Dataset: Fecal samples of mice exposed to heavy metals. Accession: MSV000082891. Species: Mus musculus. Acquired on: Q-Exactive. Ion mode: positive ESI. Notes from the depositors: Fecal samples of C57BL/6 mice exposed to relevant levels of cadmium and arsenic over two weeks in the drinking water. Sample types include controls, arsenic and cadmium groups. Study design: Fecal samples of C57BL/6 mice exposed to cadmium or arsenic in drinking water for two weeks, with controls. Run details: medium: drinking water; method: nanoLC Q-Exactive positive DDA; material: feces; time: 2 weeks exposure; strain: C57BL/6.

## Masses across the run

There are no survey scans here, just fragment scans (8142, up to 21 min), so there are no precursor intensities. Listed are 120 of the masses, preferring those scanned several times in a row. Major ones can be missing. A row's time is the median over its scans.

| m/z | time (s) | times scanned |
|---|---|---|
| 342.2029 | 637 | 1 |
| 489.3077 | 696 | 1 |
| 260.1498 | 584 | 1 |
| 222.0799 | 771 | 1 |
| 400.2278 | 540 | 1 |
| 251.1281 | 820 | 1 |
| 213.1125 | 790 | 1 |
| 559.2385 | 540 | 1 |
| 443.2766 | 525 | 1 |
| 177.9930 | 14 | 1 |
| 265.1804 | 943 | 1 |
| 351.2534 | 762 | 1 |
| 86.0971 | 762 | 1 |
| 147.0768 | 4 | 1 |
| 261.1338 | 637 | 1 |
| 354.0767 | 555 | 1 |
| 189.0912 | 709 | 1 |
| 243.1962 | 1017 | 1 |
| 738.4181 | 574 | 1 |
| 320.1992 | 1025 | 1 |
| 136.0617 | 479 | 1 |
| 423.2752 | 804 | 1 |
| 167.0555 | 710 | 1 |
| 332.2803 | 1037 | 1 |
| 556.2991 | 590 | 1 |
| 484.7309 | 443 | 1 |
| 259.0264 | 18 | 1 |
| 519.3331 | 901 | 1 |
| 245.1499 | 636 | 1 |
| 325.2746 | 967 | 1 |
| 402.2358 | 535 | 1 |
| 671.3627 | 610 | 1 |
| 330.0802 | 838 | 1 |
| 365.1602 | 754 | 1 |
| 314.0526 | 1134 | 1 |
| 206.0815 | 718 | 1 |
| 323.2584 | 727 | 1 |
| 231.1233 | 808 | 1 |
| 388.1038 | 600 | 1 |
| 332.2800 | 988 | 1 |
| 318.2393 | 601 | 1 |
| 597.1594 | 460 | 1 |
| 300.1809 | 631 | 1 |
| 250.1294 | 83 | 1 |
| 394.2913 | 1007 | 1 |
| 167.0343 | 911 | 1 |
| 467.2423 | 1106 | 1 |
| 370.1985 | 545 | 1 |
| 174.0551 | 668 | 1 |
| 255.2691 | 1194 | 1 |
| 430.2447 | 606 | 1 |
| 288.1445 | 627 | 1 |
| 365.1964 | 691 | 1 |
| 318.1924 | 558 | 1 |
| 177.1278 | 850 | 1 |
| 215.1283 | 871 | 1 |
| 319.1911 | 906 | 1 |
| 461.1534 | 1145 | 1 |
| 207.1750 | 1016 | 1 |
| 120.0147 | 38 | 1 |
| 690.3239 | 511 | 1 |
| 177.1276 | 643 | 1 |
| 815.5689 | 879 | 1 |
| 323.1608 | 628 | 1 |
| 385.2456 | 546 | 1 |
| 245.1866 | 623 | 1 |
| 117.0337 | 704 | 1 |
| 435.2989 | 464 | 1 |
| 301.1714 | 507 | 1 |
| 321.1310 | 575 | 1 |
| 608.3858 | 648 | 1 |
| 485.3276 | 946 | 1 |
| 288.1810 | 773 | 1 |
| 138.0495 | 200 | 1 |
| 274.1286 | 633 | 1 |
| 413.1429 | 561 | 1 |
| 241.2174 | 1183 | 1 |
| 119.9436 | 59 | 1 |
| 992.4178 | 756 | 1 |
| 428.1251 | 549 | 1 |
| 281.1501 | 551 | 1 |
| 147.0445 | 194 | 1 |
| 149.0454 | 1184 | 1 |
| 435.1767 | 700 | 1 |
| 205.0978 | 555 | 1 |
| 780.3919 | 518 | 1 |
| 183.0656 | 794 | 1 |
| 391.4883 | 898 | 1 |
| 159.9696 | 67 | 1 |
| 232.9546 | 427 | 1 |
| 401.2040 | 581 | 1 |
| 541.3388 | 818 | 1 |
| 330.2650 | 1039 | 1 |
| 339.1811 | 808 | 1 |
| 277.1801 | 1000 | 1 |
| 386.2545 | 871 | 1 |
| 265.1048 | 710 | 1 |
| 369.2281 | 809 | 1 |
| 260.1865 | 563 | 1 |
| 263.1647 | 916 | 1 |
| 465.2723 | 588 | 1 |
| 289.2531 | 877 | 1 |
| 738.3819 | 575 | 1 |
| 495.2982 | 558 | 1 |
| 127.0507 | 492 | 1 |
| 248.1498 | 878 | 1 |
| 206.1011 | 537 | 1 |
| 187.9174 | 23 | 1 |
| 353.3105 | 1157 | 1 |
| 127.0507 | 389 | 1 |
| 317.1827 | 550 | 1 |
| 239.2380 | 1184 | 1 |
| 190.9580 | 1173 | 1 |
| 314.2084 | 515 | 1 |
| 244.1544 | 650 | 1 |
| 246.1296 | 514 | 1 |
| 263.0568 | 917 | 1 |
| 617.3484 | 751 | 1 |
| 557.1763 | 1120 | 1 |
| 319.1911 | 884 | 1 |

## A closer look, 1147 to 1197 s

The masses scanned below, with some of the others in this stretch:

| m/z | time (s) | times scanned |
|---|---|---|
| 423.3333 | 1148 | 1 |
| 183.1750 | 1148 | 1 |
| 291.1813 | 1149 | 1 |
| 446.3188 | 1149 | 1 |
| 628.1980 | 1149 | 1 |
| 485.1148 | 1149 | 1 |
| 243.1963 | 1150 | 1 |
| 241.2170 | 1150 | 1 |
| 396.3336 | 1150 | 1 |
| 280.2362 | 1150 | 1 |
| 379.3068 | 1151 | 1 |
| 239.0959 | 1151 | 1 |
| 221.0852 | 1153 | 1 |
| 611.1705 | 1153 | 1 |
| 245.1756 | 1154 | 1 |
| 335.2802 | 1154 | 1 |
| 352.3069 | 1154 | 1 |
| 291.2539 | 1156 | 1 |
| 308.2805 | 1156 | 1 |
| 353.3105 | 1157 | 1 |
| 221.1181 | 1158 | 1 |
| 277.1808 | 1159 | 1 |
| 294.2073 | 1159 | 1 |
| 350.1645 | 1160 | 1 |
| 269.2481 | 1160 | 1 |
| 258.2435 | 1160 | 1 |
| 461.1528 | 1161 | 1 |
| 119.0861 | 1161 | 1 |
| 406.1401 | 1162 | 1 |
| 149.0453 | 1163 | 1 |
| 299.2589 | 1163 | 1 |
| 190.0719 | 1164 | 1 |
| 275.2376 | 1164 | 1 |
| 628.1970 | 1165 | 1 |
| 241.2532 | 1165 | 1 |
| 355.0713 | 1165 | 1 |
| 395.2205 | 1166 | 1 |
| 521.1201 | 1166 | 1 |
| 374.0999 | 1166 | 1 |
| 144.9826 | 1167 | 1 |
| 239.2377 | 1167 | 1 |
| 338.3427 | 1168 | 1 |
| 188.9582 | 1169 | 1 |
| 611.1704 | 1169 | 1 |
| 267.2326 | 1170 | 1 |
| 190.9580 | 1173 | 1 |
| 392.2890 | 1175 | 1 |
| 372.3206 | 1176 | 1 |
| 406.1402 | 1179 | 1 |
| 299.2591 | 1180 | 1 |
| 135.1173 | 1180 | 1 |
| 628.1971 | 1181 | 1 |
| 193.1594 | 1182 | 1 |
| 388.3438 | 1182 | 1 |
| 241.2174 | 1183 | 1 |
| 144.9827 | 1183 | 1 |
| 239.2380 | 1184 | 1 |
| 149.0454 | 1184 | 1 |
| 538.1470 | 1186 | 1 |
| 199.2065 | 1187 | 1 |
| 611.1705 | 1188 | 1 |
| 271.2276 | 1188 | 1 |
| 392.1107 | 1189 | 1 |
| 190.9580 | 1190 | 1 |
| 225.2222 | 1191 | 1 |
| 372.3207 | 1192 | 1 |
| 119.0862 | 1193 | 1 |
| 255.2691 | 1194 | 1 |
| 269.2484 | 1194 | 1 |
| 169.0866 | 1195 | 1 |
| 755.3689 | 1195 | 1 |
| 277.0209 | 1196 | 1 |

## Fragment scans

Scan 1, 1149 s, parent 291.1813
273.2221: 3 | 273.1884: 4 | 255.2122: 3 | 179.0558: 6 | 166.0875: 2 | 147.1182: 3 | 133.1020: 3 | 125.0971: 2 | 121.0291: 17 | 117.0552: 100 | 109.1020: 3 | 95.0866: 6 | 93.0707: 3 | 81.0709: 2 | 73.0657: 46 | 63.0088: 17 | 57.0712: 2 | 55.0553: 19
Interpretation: Fragments: 121.0291 C7H5O2+, 117.0552 C5H9O3+, 73.0657 C4H9O+, 55.0553 C4H7+. C14H27O6+; most likely C14H26O6 as [M+H]+. No structure assigned. Confidence 0.95.
Structure candidates for C14H26O6 [M+H]+, most likely first: CC(OC(=O)OC(C)(C)C)C(C)OC(=O)OC(C)(C)C (0.08); CC(C)COC(=O)OC(C)C(C)OC(=O)OCC(C)C (0.04); butan-2-yl 3-butan-2-yloxycarbonyloxybutan-2-yl carbonate, CCC(C)OC(=O)OC(C)C(C)OC(=O)OC(C)CC (0.04); other (0.84)

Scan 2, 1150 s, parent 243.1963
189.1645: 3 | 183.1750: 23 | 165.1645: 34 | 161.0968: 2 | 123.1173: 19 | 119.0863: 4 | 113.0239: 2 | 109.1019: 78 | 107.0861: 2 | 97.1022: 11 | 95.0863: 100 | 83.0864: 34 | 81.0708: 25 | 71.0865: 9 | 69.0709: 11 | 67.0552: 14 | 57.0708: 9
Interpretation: Ion formula C14H27O3+; adduct and structure open. Confidence 1.00.
Structure candidates for C14H26O3 [M+H]+, most likely first: [(Z)-12-hydroxydodec-9-enyl] acetate, CC(=O)OCCCCCCCCC=CCCO (0.15); other (0.85)

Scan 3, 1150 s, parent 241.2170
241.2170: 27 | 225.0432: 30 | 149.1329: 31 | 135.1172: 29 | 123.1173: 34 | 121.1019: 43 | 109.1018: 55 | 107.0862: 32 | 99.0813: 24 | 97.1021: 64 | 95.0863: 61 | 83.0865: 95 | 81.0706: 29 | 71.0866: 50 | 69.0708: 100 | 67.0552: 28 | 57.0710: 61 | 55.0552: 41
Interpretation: Assigned product ions: 97.1021 C7H13+, 83.0865 C6H11+, 69.0708 C5H9+, 57.0710 C4H9+. Ion formula C15H29O2+; adduct and structure open. Confidence 1.00.

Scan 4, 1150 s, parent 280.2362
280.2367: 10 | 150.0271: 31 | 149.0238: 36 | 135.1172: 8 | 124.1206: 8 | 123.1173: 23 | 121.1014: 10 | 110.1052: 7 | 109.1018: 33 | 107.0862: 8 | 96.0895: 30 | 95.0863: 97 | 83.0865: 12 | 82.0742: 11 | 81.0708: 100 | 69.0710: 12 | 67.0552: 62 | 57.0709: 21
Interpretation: Ion formula C18H31O2+; adduct and structure open. Confidence 0.96. Class: Fatty Acyls. The selected precursor is its M+1 isotope peak.

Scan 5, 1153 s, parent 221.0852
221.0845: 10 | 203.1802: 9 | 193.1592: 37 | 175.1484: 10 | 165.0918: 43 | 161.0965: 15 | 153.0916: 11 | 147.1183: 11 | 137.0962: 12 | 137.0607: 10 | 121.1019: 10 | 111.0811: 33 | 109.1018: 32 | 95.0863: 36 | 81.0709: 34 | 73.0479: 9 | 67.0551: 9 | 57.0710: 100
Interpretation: Fragments with one fitting formula: 111.0811 C7H11O+, 109.1018 C8H13+, 95.0863 C7H11+, 81.0709 C6H9+, 67.0551 C5H7+. No confident formula. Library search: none.

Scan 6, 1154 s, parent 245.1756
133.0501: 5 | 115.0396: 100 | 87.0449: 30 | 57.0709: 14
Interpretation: Peaks explained: 115.0396 C5H7O3+, 87.0449 C4H7O2+. C13H25O4+; most likely C13H24O4 as [M+H]+. No structure assigned. Confidence 0.81. Class: Fatty Acyls.

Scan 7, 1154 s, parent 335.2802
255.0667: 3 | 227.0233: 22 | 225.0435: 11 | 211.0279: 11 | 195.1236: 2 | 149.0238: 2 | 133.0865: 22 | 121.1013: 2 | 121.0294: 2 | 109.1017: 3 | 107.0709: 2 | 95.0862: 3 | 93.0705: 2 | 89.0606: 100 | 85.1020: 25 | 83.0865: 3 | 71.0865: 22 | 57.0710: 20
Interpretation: Fragments: 85.1020 C6H13+, 71.0865 C5H11+. Tentatively 2-[2-[2-(2-decoxyethoxy)ethoxy]ethoxy]ethanol, CCCCCCCCCCOCCOCCOCCOCCO or a related isomer (C18H38O5, [M+H]+). Confidence 0.67. Class: Organooxygen compounds.

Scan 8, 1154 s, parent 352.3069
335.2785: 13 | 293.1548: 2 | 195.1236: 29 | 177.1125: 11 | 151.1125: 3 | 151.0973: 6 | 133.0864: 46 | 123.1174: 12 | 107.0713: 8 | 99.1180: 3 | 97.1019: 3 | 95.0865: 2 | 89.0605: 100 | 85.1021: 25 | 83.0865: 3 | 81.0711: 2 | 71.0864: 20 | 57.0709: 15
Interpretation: Appears at about the same time as scan 7, and the two masses fit one molecule, C18H38O5, as [M+H]+ there and [M+NH4]+ here. The ion is then C18H42NO5+.
Structure candidates for C18H38O5 [M+NH4]+, most likely first: 2-[2-[2-(2-decoxyethoxy)ethoxy]ethoxy]ethanol, CCCCCCCCCCOCCOCCOCCOCCO (0.20); 2-[2-[2-[2-(8-methylnonoxy)ethoxy]ethoxy]ethoxy]ethanol, CC(C)CCCCCCCOCCOCCOCCOCCO (0.05); other (0.75)

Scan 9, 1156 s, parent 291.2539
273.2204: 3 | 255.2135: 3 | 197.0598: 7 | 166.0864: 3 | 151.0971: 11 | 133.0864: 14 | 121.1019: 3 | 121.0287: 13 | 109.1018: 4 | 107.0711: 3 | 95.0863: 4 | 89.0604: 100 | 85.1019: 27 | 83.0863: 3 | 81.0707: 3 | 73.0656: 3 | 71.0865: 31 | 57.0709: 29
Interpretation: Peaks explained: 85.1019 C6H13+, 71.0865 C5H11+, 57.0709 C4H9+. Tentatively 2-[2-(2-decoxyethoxy)ethoxy]ethanol, CCCCCCCCCCOCCOCCOCCO or a related isomer (C16H34O4, [M+H]+). Confidence 0.52. Class: Organooxygen compounds.
Structure candidates for C16H34O4 [M+H]+, most likely first: 2-[2-(2-decoxyethoxy)ethoxy]ethanol, CCCCCCCCCCOCCOCCOCCO (0.32); 2-[2-(2-decan-2-yloxyethoxy)ethoxy]ethanol, CCCCCCCCC(C)OCCOCCOCCO (0.04); other (0.64)

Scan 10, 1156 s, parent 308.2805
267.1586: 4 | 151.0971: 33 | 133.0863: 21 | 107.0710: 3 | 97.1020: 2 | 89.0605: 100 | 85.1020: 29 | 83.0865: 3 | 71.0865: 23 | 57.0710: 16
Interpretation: Comes out with scan 9, and together they fit one molecule, C16H34O4, as [M+H]+ there and [M+NH4]+ here. The ion is then C16H38NO4+.
Structure candidates for C16H34O4 [M+NH4]+, most likely first: 2-[2-(2-decoxyethoxy)ethoxy]ethanol, CCCCCCCCCCOCCOCCOCCO (0.49); 2-[2-[2-(8-methylnonoxy)ethoxy]ethoxy]ethanol, CC(C)CCCCCCCOCCOCCOCCO (0.14); 2-[2-[2-(3-methylnonoxy)ethoxy]ethoxy]ethanol, CCCCCCC(C)CCOCCOCCOCCO (0.06); 2-[2-[2-(7-methylnonoxy)ethoxy]ethoxy]ethanol, CCC(C)CCCCCCOCCOCCOCCO (0.04); other (0.27)

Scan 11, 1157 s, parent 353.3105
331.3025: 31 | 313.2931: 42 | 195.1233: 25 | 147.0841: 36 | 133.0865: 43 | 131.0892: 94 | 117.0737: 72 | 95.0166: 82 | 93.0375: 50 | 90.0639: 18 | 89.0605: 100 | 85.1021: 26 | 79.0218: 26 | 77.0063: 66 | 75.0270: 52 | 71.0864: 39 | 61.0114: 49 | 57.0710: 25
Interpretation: Tentative composition C18H42NO5+. The selected precursor is its M+1 isotope peak.

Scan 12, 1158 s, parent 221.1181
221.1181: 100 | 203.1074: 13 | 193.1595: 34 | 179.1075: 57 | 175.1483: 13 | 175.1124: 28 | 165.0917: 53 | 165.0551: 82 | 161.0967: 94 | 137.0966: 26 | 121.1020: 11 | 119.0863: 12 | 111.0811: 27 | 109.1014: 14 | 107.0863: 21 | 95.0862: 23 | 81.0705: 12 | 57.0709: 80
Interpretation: Fragment formulas: 165.0551 C9H9O3+, 161.0967 C11H13O+, 57.0709 C4H9+. Ion formula C13H17O3+; adduct and structure open. Confidence 1.00.

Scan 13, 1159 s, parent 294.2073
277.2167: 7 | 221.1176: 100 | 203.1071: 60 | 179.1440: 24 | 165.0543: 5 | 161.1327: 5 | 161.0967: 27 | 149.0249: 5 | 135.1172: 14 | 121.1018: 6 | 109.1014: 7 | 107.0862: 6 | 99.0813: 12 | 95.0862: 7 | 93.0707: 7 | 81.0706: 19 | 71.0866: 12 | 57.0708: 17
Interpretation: Peaks explained: 221.1176 C13H17O3+, 161.0967 C11H13O+. C17H28NO3+; most likely C17H24O3 as [M+NH4]+. No structure assigned. Confidence 0.95.

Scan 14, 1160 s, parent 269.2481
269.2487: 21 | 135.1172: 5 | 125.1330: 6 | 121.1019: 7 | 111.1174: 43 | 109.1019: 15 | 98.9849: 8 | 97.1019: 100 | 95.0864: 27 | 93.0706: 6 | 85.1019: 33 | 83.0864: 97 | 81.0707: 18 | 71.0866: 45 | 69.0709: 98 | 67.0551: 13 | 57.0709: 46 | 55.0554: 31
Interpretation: Ion formula C17H33O2+; adduct and structure open. Confidence 1.00.
Structure candidates, most likely first: [(Z)-pentadec-11-enyl] acetate, CCCC=CCCCCCCCCCCOC(C)=O as [M+H]+ (0.09); CCCCCCCCCCCCCC(O)COC(C)=O as [M+H-H2O]+ (in silico) (0.04); other (0.87)

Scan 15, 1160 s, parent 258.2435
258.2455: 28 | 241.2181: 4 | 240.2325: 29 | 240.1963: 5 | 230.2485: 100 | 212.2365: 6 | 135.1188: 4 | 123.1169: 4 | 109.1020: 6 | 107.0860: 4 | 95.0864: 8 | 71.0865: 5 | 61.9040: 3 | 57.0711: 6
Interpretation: Fragments: 240.2325 C15H30NO+, 230.2485 C14H32NO+, 109.1020 C8H13+, 95.0864 C7H11+, 71.0865 C5H11+, 57.0711 C4H9+. Ion formula C15H32NO2+; adduct and structure open. Confidence 1.00.

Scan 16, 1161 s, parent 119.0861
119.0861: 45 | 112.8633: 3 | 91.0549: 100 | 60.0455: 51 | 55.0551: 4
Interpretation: Ion formula C9H11+; adduct and structure open. May be an in-source fragment. Confidence 0.97.

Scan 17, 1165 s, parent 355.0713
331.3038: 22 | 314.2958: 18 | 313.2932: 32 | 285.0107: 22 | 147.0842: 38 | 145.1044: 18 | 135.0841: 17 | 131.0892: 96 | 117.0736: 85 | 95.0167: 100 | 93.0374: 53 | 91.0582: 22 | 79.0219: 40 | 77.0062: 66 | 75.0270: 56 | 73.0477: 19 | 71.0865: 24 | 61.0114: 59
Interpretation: Fragments with one fitting formula: 71.0865 C5H11+. No confident formula. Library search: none.

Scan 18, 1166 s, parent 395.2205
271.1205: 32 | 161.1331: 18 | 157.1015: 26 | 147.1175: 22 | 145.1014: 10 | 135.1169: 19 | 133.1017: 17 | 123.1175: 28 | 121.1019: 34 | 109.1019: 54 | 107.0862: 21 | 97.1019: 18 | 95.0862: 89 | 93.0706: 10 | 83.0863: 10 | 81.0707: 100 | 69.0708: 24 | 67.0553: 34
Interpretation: Fragments with one fitting formula: 121.1019 C9H13+, 109.1019 C8H13+, 95.0862 C7H11+, 81.0707 C6H9+, 67.0553 C5H7+. Tentative formulas, best first: C23H32NaO4+, score 0.08. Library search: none.

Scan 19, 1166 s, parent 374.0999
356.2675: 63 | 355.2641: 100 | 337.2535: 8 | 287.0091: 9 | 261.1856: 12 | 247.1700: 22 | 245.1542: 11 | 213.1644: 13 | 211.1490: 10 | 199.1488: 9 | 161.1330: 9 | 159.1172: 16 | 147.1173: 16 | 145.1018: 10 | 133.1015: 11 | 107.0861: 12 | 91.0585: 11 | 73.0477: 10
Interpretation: Fragments with one fitting formula: 159.1172 C12H15+, 147.1173 C11H15+, 145.1018 C11H13+, 133.1015 C10H13+, 107.0861 C8H11+. No confident formula. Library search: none.

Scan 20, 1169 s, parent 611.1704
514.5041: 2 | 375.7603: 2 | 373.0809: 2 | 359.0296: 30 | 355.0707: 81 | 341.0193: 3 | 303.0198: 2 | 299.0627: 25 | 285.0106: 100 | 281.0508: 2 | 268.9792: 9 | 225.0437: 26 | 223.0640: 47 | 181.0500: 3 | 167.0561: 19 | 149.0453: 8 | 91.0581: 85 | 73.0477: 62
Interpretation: Reads as siloxane background ion. Confidence 0.95.

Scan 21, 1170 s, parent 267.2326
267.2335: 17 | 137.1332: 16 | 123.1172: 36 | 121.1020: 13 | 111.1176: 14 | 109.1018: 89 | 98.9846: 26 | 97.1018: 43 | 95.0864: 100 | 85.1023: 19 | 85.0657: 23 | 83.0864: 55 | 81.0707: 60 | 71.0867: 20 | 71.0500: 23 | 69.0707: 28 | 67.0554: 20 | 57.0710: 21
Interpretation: Fragment formulas: 109.1018 C8H13+, 95.0864 C7H11+, 81.0707 C6H9+. Ion formula C17H31O2+; adduct and structure open. Confidence 0.98.

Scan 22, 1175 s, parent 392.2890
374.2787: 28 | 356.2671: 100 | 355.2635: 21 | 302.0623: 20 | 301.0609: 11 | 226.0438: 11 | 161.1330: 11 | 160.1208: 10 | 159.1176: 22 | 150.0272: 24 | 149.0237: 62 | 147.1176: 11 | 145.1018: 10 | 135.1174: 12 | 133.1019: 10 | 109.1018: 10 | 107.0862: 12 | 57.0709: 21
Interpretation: Losses from the precursor: H2O to 374.2787. Ion formula C24H39O4+; adduct and structure open. The selected precursor is its M+1 isotope peak.

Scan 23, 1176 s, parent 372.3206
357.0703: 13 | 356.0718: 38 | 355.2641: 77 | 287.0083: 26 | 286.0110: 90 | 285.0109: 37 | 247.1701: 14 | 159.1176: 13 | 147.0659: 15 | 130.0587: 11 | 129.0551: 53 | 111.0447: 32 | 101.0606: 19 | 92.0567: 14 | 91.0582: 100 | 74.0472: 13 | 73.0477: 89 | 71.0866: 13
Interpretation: Tentative composition C22H43O4+. The selected precursor is its M+1 isotope peak.

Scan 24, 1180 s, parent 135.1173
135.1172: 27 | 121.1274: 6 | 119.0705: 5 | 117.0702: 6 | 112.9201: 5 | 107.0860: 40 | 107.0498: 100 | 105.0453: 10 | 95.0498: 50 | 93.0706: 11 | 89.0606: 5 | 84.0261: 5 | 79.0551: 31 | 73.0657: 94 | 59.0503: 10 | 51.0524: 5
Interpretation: Losses from the precursor: C2H4 to 107.0860, C3H6 to 93.0706, C4H8 to 79.0551. Ion formula C10H15+; adduct and structure open. Much of the strong signal is not assigned to this ion.

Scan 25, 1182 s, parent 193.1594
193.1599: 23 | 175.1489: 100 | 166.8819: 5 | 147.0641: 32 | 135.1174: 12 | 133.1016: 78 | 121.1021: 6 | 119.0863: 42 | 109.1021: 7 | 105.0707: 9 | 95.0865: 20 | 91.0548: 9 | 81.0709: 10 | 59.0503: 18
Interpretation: Losses from the precursor: H2O to 175.1489. Fragments: 175.1489 C13H19+, 133.1016 C10H13+, 119.0863 C9H11+. C13H21O+; most likely C13H20O as [M+H]+. No structure assigned. Confidence 0.73.

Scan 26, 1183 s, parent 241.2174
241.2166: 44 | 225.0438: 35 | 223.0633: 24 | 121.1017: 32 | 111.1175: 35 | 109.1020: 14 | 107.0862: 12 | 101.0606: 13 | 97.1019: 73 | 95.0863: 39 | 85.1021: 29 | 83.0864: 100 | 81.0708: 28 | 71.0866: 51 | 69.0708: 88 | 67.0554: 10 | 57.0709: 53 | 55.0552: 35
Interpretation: Assigned ions: 97.1019 C7H13+, 83.0864 C6H11+, 69.0708 C5H9+. C15H29O2+; most likely C15H28O2 as [M+H]+. No structure assigned. Confidence 0.72.
Structure candidates for C15H28O2 [M+H]+, most likely first: [(Z)-tetradec-7-enyl] formate, CCCCCCC=CCCCCCCOC=O (0.17); other (0.83)

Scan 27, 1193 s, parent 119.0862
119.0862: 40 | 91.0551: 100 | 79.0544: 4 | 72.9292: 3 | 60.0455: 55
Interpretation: Ion formula C9H11+; adduct and structure open. Confidence 0.92.

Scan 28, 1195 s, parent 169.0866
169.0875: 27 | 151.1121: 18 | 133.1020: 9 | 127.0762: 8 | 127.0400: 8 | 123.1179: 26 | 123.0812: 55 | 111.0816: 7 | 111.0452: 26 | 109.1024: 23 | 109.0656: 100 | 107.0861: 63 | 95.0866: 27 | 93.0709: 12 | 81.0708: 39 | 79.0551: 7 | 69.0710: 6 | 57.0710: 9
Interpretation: Fragments: 109.0656 C7H9O+, 107.0861 C8H11+. C9H13O3+; most likely C9H12O3 as [M+H]+. No structure assigned. Confidence 0.77.

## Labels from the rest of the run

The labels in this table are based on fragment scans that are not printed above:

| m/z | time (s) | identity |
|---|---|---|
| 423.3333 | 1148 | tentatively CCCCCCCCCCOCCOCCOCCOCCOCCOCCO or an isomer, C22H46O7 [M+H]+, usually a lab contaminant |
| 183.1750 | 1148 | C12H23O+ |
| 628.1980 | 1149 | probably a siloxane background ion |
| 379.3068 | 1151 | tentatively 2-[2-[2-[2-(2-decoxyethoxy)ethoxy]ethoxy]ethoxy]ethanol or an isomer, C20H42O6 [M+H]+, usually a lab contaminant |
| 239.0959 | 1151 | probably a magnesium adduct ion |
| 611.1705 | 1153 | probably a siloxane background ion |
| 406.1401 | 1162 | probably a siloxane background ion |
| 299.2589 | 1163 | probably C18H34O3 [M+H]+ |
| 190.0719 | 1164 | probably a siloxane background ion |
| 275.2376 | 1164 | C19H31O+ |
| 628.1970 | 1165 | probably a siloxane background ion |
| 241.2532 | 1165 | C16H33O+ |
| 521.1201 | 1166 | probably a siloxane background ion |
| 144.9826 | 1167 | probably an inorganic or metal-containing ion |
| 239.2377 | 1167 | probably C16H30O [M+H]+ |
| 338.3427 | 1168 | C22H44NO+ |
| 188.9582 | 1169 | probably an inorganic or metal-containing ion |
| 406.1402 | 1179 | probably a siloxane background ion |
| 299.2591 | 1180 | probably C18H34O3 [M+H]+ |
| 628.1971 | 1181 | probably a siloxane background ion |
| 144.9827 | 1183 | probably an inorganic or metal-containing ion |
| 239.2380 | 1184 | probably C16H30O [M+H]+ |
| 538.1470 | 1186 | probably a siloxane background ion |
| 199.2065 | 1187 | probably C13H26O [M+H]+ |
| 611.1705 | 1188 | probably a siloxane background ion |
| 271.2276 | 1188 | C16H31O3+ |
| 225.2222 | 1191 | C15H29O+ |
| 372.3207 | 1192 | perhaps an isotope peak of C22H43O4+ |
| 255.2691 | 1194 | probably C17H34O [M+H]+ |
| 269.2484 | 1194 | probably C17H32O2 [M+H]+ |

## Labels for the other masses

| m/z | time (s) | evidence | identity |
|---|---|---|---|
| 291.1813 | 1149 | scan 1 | probably C14H26O6 [M+H]+ |
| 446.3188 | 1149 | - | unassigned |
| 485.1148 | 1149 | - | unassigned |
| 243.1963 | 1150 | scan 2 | C14H27O3+ |
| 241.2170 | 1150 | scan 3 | C15H29O2+ |
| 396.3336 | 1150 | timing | probably [M+NH4]+ of the molecule that gives 379.3068 (C20H42O6), usually a lab contaminant |
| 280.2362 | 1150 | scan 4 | perhaps an isotope peak of C18H31O2+ |
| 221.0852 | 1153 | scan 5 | unassigned |
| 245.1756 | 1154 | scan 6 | probably C13H24O4 [M+H]+ |
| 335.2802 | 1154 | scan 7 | tentatively 2-[2-[2-(2-decoxyethoxy)ethoxy]ethoxy]ethanol or an isomer, C18H38O5 [M+H]+, usually a lab contaminant |
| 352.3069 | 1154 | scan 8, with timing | probably [M+NH4]+ of the molecule that gives 335.2802 (C18H38O5), usually a lab contaminant |
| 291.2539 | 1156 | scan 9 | tentatively 2-[2-(2-decoxyethoxy)ethoxy]ethanol or an isomer, C16H34O4 [M+H]+, usually a lab contaminant |
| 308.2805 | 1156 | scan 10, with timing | probably [M+NH4]+ of the molecule that gives 291.2539 (tentatively 2-[2-(2-decoxyethoxy)ethoxy]ethanol or an isomer), usually a lab contaminant |
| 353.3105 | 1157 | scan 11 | perhaps an isotope peak of C18H42NO5+ |
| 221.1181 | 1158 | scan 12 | C13H17O3+ |
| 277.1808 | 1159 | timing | probably [M+H]+ of the molecule that gives 294.2073 (C17H24O3) |
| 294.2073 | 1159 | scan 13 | probably C17H24O3 [M+NH4]+ |
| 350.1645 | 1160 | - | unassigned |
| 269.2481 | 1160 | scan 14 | C17H33O2+ |
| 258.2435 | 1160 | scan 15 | C15H32NO2+ |
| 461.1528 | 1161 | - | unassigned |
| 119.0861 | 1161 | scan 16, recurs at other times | C9H11+ (perhaps background, or a peak's tail) |
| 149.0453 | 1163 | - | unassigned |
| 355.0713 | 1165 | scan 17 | unassigned |
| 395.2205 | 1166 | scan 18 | unassigned |
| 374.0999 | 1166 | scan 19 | unassigned |
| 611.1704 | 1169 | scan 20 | probably a siloxane background ion |
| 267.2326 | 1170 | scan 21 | C17H31O2+ |
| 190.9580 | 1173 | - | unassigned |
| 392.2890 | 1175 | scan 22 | perhaps an isotope peak of C24H39O4+ |
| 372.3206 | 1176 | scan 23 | perhaps an isotope peak of C22H43O4+ |
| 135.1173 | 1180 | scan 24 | probably C10H15+ (the spectrum may be mixed) |
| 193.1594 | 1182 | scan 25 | probably C13H20O [M+H]+ |
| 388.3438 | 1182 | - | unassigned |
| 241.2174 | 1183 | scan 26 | probably C15H28O2 [M+H]+ |
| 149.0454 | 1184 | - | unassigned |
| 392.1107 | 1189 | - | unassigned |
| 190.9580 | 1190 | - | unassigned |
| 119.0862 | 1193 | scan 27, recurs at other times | C9H11+ (perhaps background, or a peak's tail) |
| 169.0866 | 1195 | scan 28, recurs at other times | probably C9H12O3 [M+H]+ (perhaps background, or a peak's tail) |
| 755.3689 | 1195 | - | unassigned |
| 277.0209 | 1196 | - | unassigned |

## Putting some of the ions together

- At 1151 s, 2 masses probably come from one molecule, tentatively 2-[2-[2-[2-(2-decoxyethoxy)ethoxy]ethoxy]ethoxy]ethanol or an isomer (C20H42O6), usually a lab contaminant: 379.3068 [M+H]+ and 396.3336 [M+NH4]+.
- At 1154 s, 2 masses probably come from one molecule, tentatively 2-[2-[2-(2-decoxyethoxy)ethoxy]ethoxy]ethanol or an isomer (C18H38O5), usually a lab contaminant: 335.2802 [M+H]+ and 352.3069 [M+NH4]+.
- At 1156 s, 2 masses probably come from one molecule, tentatively 2-[2-(2-decoxyethoxy)ethoxy]ethanol or an isomer (C16H34O4), usually a lab contaminant: 291.2539 [M+H]+ and 308.2805 [M+NH4]+.
- At 1159 s, 2 masses probably come from one molecule, C17H24O3: 294.2073 [M+NH4]+ and 277.1808 [M+H]+.